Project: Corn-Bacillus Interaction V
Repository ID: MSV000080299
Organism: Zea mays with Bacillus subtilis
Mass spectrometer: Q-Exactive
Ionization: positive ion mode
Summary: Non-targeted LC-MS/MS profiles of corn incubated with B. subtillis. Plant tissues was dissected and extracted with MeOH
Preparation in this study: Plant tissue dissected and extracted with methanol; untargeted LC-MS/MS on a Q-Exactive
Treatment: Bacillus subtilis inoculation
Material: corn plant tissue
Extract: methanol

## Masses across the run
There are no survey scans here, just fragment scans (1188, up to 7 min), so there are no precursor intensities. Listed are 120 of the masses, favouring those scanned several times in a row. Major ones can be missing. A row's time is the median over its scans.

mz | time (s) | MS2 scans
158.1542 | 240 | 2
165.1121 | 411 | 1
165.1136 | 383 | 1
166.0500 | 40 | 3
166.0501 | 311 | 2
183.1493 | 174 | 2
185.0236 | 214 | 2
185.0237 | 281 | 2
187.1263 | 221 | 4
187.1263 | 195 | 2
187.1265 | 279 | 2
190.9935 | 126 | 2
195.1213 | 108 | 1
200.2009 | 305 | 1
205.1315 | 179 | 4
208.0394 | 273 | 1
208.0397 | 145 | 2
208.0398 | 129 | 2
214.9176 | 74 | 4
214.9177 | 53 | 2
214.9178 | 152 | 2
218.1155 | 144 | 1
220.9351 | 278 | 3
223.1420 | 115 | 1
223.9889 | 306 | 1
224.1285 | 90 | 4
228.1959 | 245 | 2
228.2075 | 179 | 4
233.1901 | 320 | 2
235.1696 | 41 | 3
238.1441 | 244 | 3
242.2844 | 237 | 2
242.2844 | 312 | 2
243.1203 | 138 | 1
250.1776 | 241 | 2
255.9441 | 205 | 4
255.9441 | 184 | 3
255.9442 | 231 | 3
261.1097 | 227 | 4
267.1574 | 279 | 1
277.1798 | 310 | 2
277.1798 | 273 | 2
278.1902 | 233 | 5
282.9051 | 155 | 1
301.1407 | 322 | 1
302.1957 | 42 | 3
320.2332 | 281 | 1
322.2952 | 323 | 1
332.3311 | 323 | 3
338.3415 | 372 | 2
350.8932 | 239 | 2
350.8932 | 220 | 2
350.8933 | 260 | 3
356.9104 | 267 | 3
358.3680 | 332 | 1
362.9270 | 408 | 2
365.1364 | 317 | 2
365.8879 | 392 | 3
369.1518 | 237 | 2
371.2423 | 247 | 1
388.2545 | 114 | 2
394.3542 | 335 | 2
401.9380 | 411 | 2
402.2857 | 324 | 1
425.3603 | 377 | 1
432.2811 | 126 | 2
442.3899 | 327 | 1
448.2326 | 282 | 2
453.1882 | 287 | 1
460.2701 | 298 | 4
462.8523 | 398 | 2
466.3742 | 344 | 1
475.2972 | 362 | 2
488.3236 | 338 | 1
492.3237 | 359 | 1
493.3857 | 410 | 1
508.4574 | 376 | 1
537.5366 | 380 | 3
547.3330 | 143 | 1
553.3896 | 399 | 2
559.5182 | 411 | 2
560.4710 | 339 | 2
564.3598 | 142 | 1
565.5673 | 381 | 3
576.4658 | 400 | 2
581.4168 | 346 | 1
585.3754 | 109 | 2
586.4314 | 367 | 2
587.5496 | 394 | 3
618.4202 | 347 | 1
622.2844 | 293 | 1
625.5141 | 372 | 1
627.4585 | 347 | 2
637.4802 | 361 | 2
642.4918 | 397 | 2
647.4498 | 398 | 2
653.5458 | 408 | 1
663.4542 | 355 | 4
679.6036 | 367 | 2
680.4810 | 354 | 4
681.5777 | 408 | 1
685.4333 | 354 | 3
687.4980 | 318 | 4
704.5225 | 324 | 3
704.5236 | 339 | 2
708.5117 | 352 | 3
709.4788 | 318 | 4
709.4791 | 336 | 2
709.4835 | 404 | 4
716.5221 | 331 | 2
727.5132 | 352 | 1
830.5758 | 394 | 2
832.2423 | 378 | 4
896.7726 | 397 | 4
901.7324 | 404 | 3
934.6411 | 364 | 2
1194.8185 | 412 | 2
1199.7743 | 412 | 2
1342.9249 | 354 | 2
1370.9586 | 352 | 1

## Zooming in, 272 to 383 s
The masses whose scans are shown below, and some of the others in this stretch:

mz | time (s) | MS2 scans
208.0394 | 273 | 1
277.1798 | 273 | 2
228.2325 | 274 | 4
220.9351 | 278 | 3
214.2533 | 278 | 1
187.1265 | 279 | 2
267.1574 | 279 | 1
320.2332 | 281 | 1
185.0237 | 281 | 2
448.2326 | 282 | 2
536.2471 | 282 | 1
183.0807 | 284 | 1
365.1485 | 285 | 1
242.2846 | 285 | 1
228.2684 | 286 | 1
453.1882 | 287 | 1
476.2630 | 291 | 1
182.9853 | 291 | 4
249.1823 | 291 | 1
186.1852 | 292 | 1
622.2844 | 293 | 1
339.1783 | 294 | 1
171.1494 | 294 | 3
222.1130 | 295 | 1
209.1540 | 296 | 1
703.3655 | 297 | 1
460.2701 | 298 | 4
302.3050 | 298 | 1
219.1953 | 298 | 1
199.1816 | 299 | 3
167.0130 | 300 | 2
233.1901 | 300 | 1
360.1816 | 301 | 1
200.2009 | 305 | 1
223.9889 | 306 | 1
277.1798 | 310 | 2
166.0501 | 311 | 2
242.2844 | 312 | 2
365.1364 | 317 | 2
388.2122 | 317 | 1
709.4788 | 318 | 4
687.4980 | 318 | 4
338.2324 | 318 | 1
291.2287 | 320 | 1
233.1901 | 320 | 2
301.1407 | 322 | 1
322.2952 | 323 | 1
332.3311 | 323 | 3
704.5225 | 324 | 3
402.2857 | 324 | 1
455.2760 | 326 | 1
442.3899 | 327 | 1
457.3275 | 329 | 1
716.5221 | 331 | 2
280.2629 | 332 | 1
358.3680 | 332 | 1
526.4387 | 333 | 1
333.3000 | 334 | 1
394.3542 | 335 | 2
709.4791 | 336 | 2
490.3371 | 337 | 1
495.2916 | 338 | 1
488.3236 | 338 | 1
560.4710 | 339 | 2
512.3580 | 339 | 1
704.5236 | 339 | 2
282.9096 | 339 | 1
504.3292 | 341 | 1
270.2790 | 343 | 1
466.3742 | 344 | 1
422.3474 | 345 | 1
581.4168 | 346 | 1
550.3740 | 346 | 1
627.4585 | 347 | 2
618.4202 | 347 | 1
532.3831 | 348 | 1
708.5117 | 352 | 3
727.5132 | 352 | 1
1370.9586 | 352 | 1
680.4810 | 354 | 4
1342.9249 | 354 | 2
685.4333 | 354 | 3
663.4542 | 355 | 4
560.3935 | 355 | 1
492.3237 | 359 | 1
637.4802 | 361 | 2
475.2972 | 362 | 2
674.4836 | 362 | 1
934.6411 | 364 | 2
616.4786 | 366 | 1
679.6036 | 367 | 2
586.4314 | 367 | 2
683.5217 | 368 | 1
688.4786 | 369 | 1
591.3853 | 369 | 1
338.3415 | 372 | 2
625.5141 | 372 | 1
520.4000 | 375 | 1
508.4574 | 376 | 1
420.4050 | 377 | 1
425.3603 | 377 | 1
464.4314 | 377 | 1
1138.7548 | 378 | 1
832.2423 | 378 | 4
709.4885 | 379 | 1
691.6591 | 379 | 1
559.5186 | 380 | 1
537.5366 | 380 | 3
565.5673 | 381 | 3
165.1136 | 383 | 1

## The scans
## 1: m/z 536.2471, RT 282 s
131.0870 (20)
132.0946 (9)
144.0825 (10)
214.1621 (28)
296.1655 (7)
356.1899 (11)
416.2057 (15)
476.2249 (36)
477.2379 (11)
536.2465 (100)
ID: Mass differences fit C2H4O2 to 476.2249.

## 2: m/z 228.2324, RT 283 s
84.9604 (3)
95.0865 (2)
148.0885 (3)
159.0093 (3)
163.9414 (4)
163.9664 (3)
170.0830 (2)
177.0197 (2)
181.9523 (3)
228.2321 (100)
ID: Best ion formula, uncertain: C14H30NO+. A better scan would help confirm this.

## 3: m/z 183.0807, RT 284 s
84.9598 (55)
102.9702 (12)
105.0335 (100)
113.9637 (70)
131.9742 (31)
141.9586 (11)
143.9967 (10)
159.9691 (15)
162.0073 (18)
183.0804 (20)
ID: [M+H]+ of C13H10O: Benzophenone, O=C(c1ccccc1)c1ccccc1. Some main peaks are unassigned, so the spectrum may be mixed.

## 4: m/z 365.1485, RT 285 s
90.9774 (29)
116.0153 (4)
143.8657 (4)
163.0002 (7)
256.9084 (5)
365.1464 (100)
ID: Composition C19H22N2NaO4+; not identified further. Another ion of the same compound would help confirm this.

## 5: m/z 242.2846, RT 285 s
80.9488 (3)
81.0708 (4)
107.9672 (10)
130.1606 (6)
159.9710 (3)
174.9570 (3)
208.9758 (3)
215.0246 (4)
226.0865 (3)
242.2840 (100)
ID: Best ion formula, uncertain: C16H36N+.

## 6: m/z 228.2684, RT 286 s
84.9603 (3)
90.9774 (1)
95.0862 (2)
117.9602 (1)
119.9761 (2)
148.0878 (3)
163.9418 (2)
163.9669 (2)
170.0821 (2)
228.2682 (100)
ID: Best ion formula, uncertain: C15H34N+. A better scan would help confirm this.

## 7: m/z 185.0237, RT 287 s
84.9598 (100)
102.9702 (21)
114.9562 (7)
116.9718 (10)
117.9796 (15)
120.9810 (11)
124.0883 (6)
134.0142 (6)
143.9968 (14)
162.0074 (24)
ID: Likely inorganic or metal-containing ion.

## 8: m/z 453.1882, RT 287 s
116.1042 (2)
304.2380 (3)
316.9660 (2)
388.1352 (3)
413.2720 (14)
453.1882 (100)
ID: Composition C24H30NaO7+; not identified further. Another ion of the same compound would help confirm this.

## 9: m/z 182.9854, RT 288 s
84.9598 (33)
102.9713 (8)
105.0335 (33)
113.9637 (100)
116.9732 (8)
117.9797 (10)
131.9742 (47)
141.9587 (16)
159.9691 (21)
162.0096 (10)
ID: Likely inorganic or metal-containing ion.

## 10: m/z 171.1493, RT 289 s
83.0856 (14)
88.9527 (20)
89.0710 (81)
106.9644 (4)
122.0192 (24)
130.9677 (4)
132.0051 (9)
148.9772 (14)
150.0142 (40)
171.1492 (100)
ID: Best ion formula, uncertain: C9H19N2O+. A better scan would help confirm this.

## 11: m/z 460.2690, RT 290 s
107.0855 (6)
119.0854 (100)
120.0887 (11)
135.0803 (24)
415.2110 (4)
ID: Best ion formula, uncertain: C26H38NO6+. A better scan would help confirm this.
Peak assignments:
  107.0855 C8H11+
  119.0854 C9H11+
  135.0803 C9H11O+

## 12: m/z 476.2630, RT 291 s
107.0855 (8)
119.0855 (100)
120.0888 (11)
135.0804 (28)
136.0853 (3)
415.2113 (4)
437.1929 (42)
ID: Not annotated.

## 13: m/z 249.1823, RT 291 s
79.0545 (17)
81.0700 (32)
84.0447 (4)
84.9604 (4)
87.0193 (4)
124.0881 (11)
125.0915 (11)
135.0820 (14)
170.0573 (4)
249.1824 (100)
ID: Likely formula C14H26O2 ([M+Na]+, ion C14H26NaO2+). Another ion of the same compound would help confirm this.
Peak assignments:
  79.0545 C6H7+
  81.0700 C6H9+
  249.1824 precursor

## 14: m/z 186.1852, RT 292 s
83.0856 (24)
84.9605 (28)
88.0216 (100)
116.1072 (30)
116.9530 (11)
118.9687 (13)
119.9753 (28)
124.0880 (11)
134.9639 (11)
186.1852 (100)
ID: Likely formula C11H23NO ([M+H]+, ion C11H24NO+). Some main peaks are unassigned, so the spectrum may be mixed.

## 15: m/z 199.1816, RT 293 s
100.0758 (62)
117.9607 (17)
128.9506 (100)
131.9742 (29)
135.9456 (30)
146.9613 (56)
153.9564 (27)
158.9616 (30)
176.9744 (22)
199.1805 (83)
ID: Best ion formula, uncertain: C11H23N2O+. This spectrum alone may not be enough to confirm it. Some main peaks are unassigned, so the spectrum may be mixed.

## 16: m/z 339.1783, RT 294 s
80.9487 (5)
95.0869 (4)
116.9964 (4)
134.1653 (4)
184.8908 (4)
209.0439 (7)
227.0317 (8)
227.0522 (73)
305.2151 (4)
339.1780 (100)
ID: Likely formula C16H28O6 ([M+Na]+, ion C16H28NaO6+). A better scan would help confirm this.
Peak assignments:
  227.0522 C8H12NaO6+
  339.1780 precursor

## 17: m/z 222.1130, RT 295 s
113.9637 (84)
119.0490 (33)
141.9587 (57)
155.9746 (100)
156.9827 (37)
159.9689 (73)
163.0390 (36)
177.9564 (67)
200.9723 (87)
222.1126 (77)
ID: Best ion formula, uncertain: C12H16NO3+. This spectrum alone may not be enough to confirm it. Some main peaks are unassigned, so the spectrum may be mixed.

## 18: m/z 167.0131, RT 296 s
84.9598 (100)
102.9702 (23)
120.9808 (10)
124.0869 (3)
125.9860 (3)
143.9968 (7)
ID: Reads as calcium adduct ion (CaC5H7N2O2+).

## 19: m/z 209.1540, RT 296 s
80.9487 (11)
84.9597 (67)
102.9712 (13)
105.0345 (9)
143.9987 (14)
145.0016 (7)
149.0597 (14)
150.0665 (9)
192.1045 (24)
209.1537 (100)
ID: Best ion formula, uncertain: C13H21O2+. This spectrum alone may not be enough to confirm it. Some main peaks are unassigned, so the spectrum may be mixed.

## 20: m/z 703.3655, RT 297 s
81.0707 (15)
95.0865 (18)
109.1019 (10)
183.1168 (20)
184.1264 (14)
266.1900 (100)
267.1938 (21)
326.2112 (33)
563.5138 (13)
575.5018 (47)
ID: No confident match or formula.

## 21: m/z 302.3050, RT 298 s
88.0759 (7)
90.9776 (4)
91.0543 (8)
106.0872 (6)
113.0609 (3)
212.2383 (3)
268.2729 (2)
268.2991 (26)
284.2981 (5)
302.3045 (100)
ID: Composition C18H40NO2+; not identified further. A better scan would help confirm this.

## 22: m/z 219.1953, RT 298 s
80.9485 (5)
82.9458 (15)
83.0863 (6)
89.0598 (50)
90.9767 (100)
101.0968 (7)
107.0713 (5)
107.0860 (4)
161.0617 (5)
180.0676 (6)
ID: Likely formula C12H26O3 ([M+H]+, ion C12H27O3+). Some main peaks are unassigned, so the spectrum may be mixed.

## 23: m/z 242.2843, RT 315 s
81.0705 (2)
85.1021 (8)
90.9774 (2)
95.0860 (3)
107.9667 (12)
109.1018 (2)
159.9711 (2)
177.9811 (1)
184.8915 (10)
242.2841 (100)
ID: Composition C16H36N+; not identified further. A better scan would help confirm this.

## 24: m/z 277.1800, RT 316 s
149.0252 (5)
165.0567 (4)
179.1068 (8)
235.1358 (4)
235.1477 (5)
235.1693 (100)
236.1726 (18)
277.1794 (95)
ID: Composition C17H25O3+; not identified further. A better scan would help confirm this.
Peak assignments:
  179.1068 C11H15O2+ (C6H10O lost)
  235.1693 C15H23O2+ (C2H2O lost)
  277.1794 precursor
Structure candidates for C17H24O3 [M+H]+, most likely first:
  (3,6-ditert-butyl-2-formylphenyl) acetate, CC(=O)Oc1c(C(C)(C)C)ccc(C(C)(C)C)c1C=O: 8%
  (2,6-ditert-butyl-4-formylphenyl) acetate, CC(=O)Oc1c(C(C)(C)C)cc(C=O)cc1C(C)(C)C: 3%
  CC(=O)OC=C1C=C(C(C)(C)C)C(=O)C(C(C)(C)C)=C1: 3%
  something else: 86%

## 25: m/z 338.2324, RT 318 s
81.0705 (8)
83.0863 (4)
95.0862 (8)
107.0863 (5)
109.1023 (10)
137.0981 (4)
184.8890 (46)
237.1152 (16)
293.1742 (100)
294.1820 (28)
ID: Best ion formula, uncertain: C19H32NO4+. Another ion of the same compound would help confirm this.
Peak assignments:
  81.0705 C6H9+
  83.0863 C6H11+
  95.0862 C7H11+
  107.0863 C8H11+
  293.1742 C17H25O4+ (C2H7N lost)
  294.1820 C17H26O4+•

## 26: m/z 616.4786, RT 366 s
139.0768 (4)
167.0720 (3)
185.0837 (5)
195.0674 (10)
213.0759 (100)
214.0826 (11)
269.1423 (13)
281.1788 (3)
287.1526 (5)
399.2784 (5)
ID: Best ion formula, uncertain: C34H66NO8+.
Peak assignments:
  213.0759 C10H13O5+
  214.0826 C10H14O5+•
  269.1423 C17H19NO2+•

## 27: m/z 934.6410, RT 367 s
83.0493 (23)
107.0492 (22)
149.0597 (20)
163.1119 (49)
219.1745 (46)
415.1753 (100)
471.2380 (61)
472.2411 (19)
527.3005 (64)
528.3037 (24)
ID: Likely CC(C)(C)c1cc(CCC(=O)OCC(CO)(COC(=O)CCc2cc(C(C)(C)C)c(O)c(C(C)(C)C)c2)COC(=O)CCc2cc(C(C)(C)C)c(O)c(C(C)(C)C)c2)cc(C(C)(C)C)c1O (C56H84O10, [M+NH4]+).
Peak assignments:
  83.0493 C5H7O+
  107.0492 C7H7O+ hydroxybenzyl
  149.0597 C9H9O2+
  163.1119 C11H15O+
  219.1745 C15H23O+ from *Cc1cc(C(C)(C)C)c(O)c(C(C)(C)C)c1
  415.1753 C23H27O7+
  471.2380 C27H35O7+
  527.3005 C31H43O7+
Structure candidates for C56H84O10 [M+NH4]+, most likely first:
  CC(C)(C)c1cc(CCC(=O)OCC(CO)(COC(=O)CCc2cc(C(C)(C)C)c(O)c(C(C)(C)C)c2)COC(=O)CCc2cc(C(C)(C)C)c(O)c(C(C)(C)C)c2)cc(C(C)(C)C)c1O: 73%
  something else: 27%

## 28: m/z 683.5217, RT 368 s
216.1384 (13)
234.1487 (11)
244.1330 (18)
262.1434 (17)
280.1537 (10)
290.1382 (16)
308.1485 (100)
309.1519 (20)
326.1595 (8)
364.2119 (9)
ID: Best ion formula, uncertain: C38H71N2O8+.
Peak assignments:
  216.1384 C14H18NO+
  234.1487 C14H20NO2+
  244.1330 C15H18NO2+
  262.1434 C15H20NO3+
  280.1537 C15H22NO4+
  290.1382 C16H20NO4+
  308.1485 C16H22NO5+
  326.1595 C16H24NO6+
  364.2119 C20H30NO5+

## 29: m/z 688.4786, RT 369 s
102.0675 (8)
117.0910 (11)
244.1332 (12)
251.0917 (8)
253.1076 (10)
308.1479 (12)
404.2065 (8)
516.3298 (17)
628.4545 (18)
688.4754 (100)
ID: Best ion formula, uncertain: C38H67NNaO8+. A better scan would help confirm this.
Peak assignments:
  117.0910 C6H13O2+
  244.1332 C15H18NO2+
  251.0917 C13H15O5+
  253.1076 C13H17O5+
  404.2065 C20H31NNaO6+
  516.3298 C28H47NNaO6+
  628.4545 C36H63NNaO6+ (C2H4O2 lost)
  688.4754 precursor

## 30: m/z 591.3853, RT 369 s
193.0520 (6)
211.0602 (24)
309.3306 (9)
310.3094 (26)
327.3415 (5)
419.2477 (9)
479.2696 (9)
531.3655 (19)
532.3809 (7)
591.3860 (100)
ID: Best ion formula, uncertain: C32H56NaO8+. Another ion of the same compound would help confirm this.

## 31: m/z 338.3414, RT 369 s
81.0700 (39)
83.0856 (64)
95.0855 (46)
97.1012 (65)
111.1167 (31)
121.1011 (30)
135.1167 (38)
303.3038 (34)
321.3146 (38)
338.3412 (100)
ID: Likely formula C22H43NO ([M+H]+, ion C22H44NO+).
Peak assignments:
  81.0700 C6H9+
  83.0856 C6H11+
  95.0855 C7H11+
  97.1012 C7H13+
  111.1167 C8H15+
  121.1011 C9H13+
  135.1167 C10H15+
  303.3038 C22H39+ (H2O + NH3 lost)
  321.3146 C22H41O+ (NH3 lost)
  338.3412 precursor

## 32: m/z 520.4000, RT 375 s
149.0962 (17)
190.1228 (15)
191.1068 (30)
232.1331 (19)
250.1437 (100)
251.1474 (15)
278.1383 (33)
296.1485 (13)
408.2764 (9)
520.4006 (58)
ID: Formula candidates: C31H54NO5+, score 0.70. If C31H54NO5+: assigned ions: 408.2764 C23H38NO5+, 296.1485 C15H22NO5+, 278.1383 C15H20NO4+, 250.1437 C14H20NO3+, 232.1331 C14H18NO2+, 191.1068 C12H15O2+, 190.1228 C12H16NO+, 149.0962 C10H13O+.

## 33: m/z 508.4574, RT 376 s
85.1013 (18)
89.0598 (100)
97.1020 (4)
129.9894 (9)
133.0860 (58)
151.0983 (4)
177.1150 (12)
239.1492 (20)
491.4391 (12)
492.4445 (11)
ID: Tentatively 2-[2-[2-[2-(2-octadecoxyethoxy)ethoxy]ethoxy]ethoxy]ethanol, CCCCCCCCCCCCCCCCCCOCCOCCOCCOCCOCCO or a related isomer (C28H58O6, [M+NH4]+). Likely class: Organooxygen compounds.
Peak assignments:
  85.1013 C6H13+
  239.1492 C10H23O6+

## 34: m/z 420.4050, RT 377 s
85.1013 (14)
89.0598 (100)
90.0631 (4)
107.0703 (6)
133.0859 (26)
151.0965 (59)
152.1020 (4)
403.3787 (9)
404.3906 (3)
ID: Tentatively 2-[2-(2-octadecoxyethoxy)ethoxy]ethanol, CCCCCCCCCCCCCCCCCCOCCOCCOCCO or a related isomer (C24H50O4, [M+NH4]+). Likely class: Organooxygen compounds.
Peak assignments:
  85.1013 C6H13+
  107.0703 C4H11O3+
  151.0965 C6H15O4+
  403.3787 C24H51O4+ (NH3 lost)

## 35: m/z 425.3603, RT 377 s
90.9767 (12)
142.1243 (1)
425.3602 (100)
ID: Comes out with scan 34, and together they fit one molecule, C24H50O4, as [M+NH4]+ there and [M+Na]+ here. The ion is then C24H50NaO4+.

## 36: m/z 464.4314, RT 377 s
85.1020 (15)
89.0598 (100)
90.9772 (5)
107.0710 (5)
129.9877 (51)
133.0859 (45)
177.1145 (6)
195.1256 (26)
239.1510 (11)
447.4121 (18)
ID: Tentatively 2-[2-[2-(2-octadecoxyethoxy)ethoxy]ethoxy]ethanol, CCCCCCCCCCCCCCCCCCOCCOCCOCCOCCO or a related isomer (C26H54O5, [M+NH4]+).
Peak assignments:
  85.1020 C6H13+
  107.0710 C4H11O3+

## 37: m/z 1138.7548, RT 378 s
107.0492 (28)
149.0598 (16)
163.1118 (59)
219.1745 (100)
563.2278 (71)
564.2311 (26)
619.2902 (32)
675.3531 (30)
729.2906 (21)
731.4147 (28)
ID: Best ion formula, uncertain: C69H104NO12+.
Peak assignments:
  107.0492 C7H7O+
  149.0598 C9H9O2+
  163.1118 C11H15O+
  219.1745 C15H23O+
  675.3531 C40H51O9+
  729.2906 C41H45O12+
  731.4147 C44H59O9+
Structure candidates for C69H100O12 [M+NH4]+, most likely first:
  CC(C)(C)c1cc(CCC(=O)OC(OC(=O)CCc2cc(C(C)(C)C)c(O)c(C(C)(C)C)c2)(OC(=O)CCc2cc(C(C)(C)C)c(O)c(C(C)(C)C)c2)OC(=O)CCc2cc(C(C)(C)C)c(O)c(C(C)(C)C)c2)cc(C(C)(C)C)c1O: 11%
  CC(C)(C)c1cc(CCC(=O)OCC(COC(=O)CCc2cc(C(C)(C)C)c(O)c(C(C)(C)C)c2)(COC(=O)CCc2cc(C(C)(C)C)c(O)c(C(C)(C)C)c2)COC(=O)CCc2cc(C(C)(C)C)c(O)c(C(C)(C)C)c2)ccc1O: 9%
  something else: 80%

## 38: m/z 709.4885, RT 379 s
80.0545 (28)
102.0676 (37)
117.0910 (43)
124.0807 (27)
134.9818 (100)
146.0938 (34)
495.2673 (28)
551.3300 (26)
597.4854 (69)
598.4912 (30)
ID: No annotation.

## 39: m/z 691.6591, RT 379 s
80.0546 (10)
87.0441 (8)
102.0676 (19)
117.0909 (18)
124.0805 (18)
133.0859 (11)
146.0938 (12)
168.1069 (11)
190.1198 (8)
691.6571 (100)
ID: Unassigned.

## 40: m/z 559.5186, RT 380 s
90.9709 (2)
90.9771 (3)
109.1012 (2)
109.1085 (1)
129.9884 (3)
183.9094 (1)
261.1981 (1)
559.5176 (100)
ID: Composition C34H68N2NaO2+; not identified further. Another ion of the same compound would help confirm this.

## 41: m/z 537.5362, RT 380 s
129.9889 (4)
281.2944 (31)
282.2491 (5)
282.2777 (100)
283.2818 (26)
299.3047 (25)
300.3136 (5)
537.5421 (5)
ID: Tentatively N-[2-(hexadecanoylamino)ethyl]hexadecanamide, CCCCCCCCCCCCCCCC(=O)NCCNC(=O)CCCCCCCCCCCCCCC or a related isomer (C34H68N2O2, [M+H]+).
Peak assignments:
  281.2944 C18H37N2+
  282.2777 C18H36NO+
  299.3047 C18H39N2O+

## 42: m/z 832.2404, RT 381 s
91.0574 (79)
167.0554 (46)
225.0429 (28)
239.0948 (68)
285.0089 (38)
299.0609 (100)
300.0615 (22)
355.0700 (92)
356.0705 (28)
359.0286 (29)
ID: Likely siloxane background ion.

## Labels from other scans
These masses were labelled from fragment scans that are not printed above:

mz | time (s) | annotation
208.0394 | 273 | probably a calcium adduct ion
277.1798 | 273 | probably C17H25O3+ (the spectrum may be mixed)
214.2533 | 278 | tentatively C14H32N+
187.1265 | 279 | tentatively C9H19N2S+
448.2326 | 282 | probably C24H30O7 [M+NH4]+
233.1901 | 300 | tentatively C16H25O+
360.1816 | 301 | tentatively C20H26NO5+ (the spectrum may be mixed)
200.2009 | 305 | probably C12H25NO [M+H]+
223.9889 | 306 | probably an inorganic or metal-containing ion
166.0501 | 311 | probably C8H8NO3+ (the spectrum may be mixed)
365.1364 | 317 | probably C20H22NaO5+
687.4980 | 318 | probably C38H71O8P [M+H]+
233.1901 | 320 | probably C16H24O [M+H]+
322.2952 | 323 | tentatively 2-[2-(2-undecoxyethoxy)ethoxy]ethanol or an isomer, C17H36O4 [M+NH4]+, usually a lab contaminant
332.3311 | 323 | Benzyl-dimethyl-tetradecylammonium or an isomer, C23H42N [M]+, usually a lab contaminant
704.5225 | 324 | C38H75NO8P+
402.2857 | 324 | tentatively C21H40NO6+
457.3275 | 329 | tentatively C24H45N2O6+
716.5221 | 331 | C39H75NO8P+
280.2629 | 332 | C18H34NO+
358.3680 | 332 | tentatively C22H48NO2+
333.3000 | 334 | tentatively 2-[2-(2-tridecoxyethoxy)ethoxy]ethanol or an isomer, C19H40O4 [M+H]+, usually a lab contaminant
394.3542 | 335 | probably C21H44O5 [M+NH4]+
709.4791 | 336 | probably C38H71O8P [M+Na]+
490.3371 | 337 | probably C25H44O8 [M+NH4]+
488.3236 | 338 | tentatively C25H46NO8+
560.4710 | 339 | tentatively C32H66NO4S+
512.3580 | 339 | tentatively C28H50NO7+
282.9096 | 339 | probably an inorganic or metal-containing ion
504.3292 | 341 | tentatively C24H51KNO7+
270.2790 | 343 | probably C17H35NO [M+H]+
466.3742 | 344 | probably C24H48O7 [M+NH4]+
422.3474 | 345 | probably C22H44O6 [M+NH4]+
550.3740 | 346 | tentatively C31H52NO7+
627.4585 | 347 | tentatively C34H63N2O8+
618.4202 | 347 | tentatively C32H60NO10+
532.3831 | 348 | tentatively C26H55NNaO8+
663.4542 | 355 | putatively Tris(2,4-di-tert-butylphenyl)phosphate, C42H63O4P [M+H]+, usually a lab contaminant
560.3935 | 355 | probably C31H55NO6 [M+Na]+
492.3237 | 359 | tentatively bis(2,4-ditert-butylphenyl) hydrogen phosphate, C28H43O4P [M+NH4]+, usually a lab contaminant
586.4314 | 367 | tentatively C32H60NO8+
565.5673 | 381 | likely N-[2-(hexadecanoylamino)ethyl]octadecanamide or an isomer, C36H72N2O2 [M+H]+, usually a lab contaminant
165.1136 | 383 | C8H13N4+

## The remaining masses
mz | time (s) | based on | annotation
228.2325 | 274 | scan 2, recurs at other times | tentatively C14H30NO+ (perhaps background, or a peak's tail)
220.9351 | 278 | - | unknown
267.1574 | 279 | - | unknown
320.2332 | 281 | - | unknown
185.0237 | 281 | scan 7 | probably an inorganic or metal-containing ion
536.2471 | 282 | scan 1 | unknown
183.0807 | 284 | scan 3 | likely Benzophenone, C13H10O [M+H]+ (the spectrum may be mixed), usually a lab contaminant
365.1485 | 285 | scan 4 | probably C19H22N2NaO4+
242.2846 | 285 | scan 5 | tentatively C16H36N+
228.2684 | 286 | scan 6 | tentatively C15H34N+
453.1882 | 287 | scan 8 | probably C24H30NaO7+
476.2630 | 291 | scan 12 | unknown
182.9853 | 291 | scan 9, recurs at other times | probably an inorganic or metal-containing ion (perhaps background, or a peak's tail)
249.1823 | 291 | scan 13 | probably C14H26O2 [M+Na]+
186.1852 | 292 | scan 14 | probably C11H23NO [M+H]+ (the spectrum may be mixed)
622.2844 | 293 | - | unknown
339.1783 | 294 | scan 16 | probably C16H28O6 [M+Na]+
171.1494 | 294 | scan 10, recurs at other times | tentatively C9H19N2O+ (perhaps background, or a peak's tail)
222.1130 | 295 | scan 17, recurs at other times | tentatively C12H16NO3+ (the spectrum may be mixed) (perhaps background, or a peak's tail)
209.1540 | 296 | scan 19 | tentatively C13H21O2+ (the spectrum may be mixed)
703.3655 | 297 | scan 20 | unknown
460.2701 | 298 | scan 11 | tentatively C26H38NO6+
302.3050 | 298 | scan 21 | probably C18H40NO2+
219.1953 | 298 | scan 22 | probably C12H26O3 [M+H]+ (the spectrum may be mixed)
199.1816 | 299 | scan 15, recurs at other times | tentatively C11H23N2O+ (the spectrum may be mixed) (perhaps background, or a peak's tail)
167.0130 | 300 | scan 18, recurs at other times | probably a calcium adduct ion (perhaps background, or a peak's tail)
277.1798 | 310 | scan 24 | probably C17H25O3+
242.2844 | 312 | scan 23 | probably C16H36N+
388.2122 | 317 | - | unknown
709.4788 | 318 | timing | probably [M+Na]+ of the molecule that gives 687.4980 (C38H71O8P)
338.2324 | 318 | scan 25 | tentatively C19H32NO4+
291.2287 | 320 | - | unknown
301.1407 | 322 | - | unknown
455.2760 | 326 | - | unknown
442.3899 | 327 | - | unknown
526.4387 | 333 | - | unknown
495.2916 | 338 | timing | probably [M+Na]+ of the molecule that gives 490.3371 (C25H44O8)
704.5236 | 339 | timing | probably [M+NH4]+ of the molecule that gives 709.4791 (C38H71O8P)
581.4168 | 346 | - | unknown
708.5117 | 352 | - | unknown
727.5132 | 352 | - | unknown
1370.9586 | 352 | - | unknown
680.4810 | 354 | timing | probably [M+NH4]+ of the molecule that gives 663.4542 (putatively Tris(2,4-di-tert-butylphenyl)phosphate), usually a lab contaminant
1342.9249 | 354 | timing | probably [2M+NH4]+ of the molecule that gives 663.4542 (putatively Tris(2,4-di-tert-butylphenyl)phosphate), usually a lab contaminant
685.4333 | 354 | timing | probably [M+Na]+ of the molecule that gives 663.4542 (putatively Tris(2,4-di-tert-butylphenyl)phosphate), usually a lab contaminant
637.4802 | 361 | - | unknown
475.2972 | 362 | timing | probably [M+H]+ of the molecule that gives 492.3237 (C28H43O4P), usually a lab contaminant
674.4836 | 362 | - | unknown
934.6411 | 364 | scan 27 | likely CC(C)(C)c1cc(CCC(=O)OCC(CO)(COC(=O)CCc2cc(C(C)(C)C)c(O)c(C(C)(C)C)c2)COC(=O)CCc2cc(C(C)(C)C)c(O)c(C(C)(C)C)c2)cc(C(C)(C)C)c1O, C56H84O10 [M+NH4]+, usually a lab contaminant
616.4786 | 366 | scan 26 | tentatively C34H66NO8+
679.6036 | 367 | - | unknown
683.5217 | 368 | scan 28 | tentatively C38H71N2O8+
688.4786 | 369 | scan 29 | tentatively C38H67NNaO8+
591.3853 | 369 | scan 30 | tentatively C32H56NaO8+
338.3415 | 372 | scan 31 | probably C22H43NO [M+H]+
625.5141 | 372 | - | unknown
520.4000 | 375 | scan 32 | unknown
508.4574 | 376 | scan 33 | tentatively 2-[2-[2-[2-(2-octadecoxyethoxy)ethoxy]ethoxy]ethoxy]ethanol or an isomer, C28H58O6 [M+NH4]+, usually a lab contaminant
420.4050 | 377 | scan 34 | tentatively 2-[2-(2-octadecoxyethoxy)ethoxy]ethanol or an isomer, C24H50O4 [M+NH4]+, usually a lab contaminant
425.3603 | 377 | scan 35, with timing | probably [M+Na]+ of the molecule that gives 420.4050 (tentatively 2-[2-(2-octadecoxyethoxy)ethoxy]ethanol or an isomer), usually a lab contaminant
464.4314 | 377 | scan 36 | tentatively 2-[2-[2-(2-octadecoxyethoxy)ethoxy]ethoxy]ethanol or an isomer, C26H54O5 [M+NH4]+, usually a lab contaminant
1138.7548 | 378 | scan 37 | tentatively C69H104NO12+
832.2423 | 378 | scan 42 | probably a siloxane background ion
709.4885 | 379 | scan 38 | unknown
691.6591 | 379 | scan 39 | unknown
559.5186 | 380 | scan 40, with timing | probably [M+Na]+ of the molecule that gives 537.5366 (tentatively N-[2-(hexadecanoylamino)ethyl]hexadecanamide or an isomer), usually a lab contaminant
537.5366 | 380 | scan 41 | tentatively N-[2-(hexadecanoylamino)ethyl]hexadecanamide or an isomer, C34H68N2O2 [M+H]+, usually a lab contaminant

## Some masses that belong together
- At 318 s, 2 masses probably come from one molecule, C38H71O8P: 687.4980 [M+H]+ and 709.4788 [M+Na]+.
- At 336 s, 2 masses probably come from one molecule, C38H71O8P: 709.4791 [M+Na]+ and 704.5236 [M+NH4]+.
- At 337 s, 2 masses probably come from one molecule, C25H44O8: 490.3371 [M+NH4]+ and 495.2916 [M+Na]+.
- At 355 s, 4 masses probably come from one molecule, putatively Tris(2,4-di-tert-butylphenyl)phosphate (C42H63O4P), usually a lab contaminant: 663.4542 [M+H]+, 685.4333 [M+Na]+, 680.4810 [M+NH4]+ and 1342.9249 [2M+NH4]+.
- At 359 s, 2 masses probably come from one molecule, tentatively bis(2,4-ditert-butylphenyl) hydrogen phosphate (C28H43O4P), usually a lab contaminant: 492.3237 [M+NH4]+ and 475.2972 [M+H]+.
- At 377 s, 2 masses probably come from one molecule, tentatively 2-[2-(2-octadecoxyethoxy)ethoxy]ethanol or an isomer (C24H50O4), usually a lab contaminant: 420.4050 [M+NH4]+ and 425.3603 [M+Na]+.
- At 380 s, 2 masses probably come from one molecule, tentatively N-[2-(hexadecanoylamino)ethyl]hexadecanamide or an isomer (C34H68N2O2), usually a lab contaminant: 537.5366 [M+H]+ and 559.5186 [M+Na]+.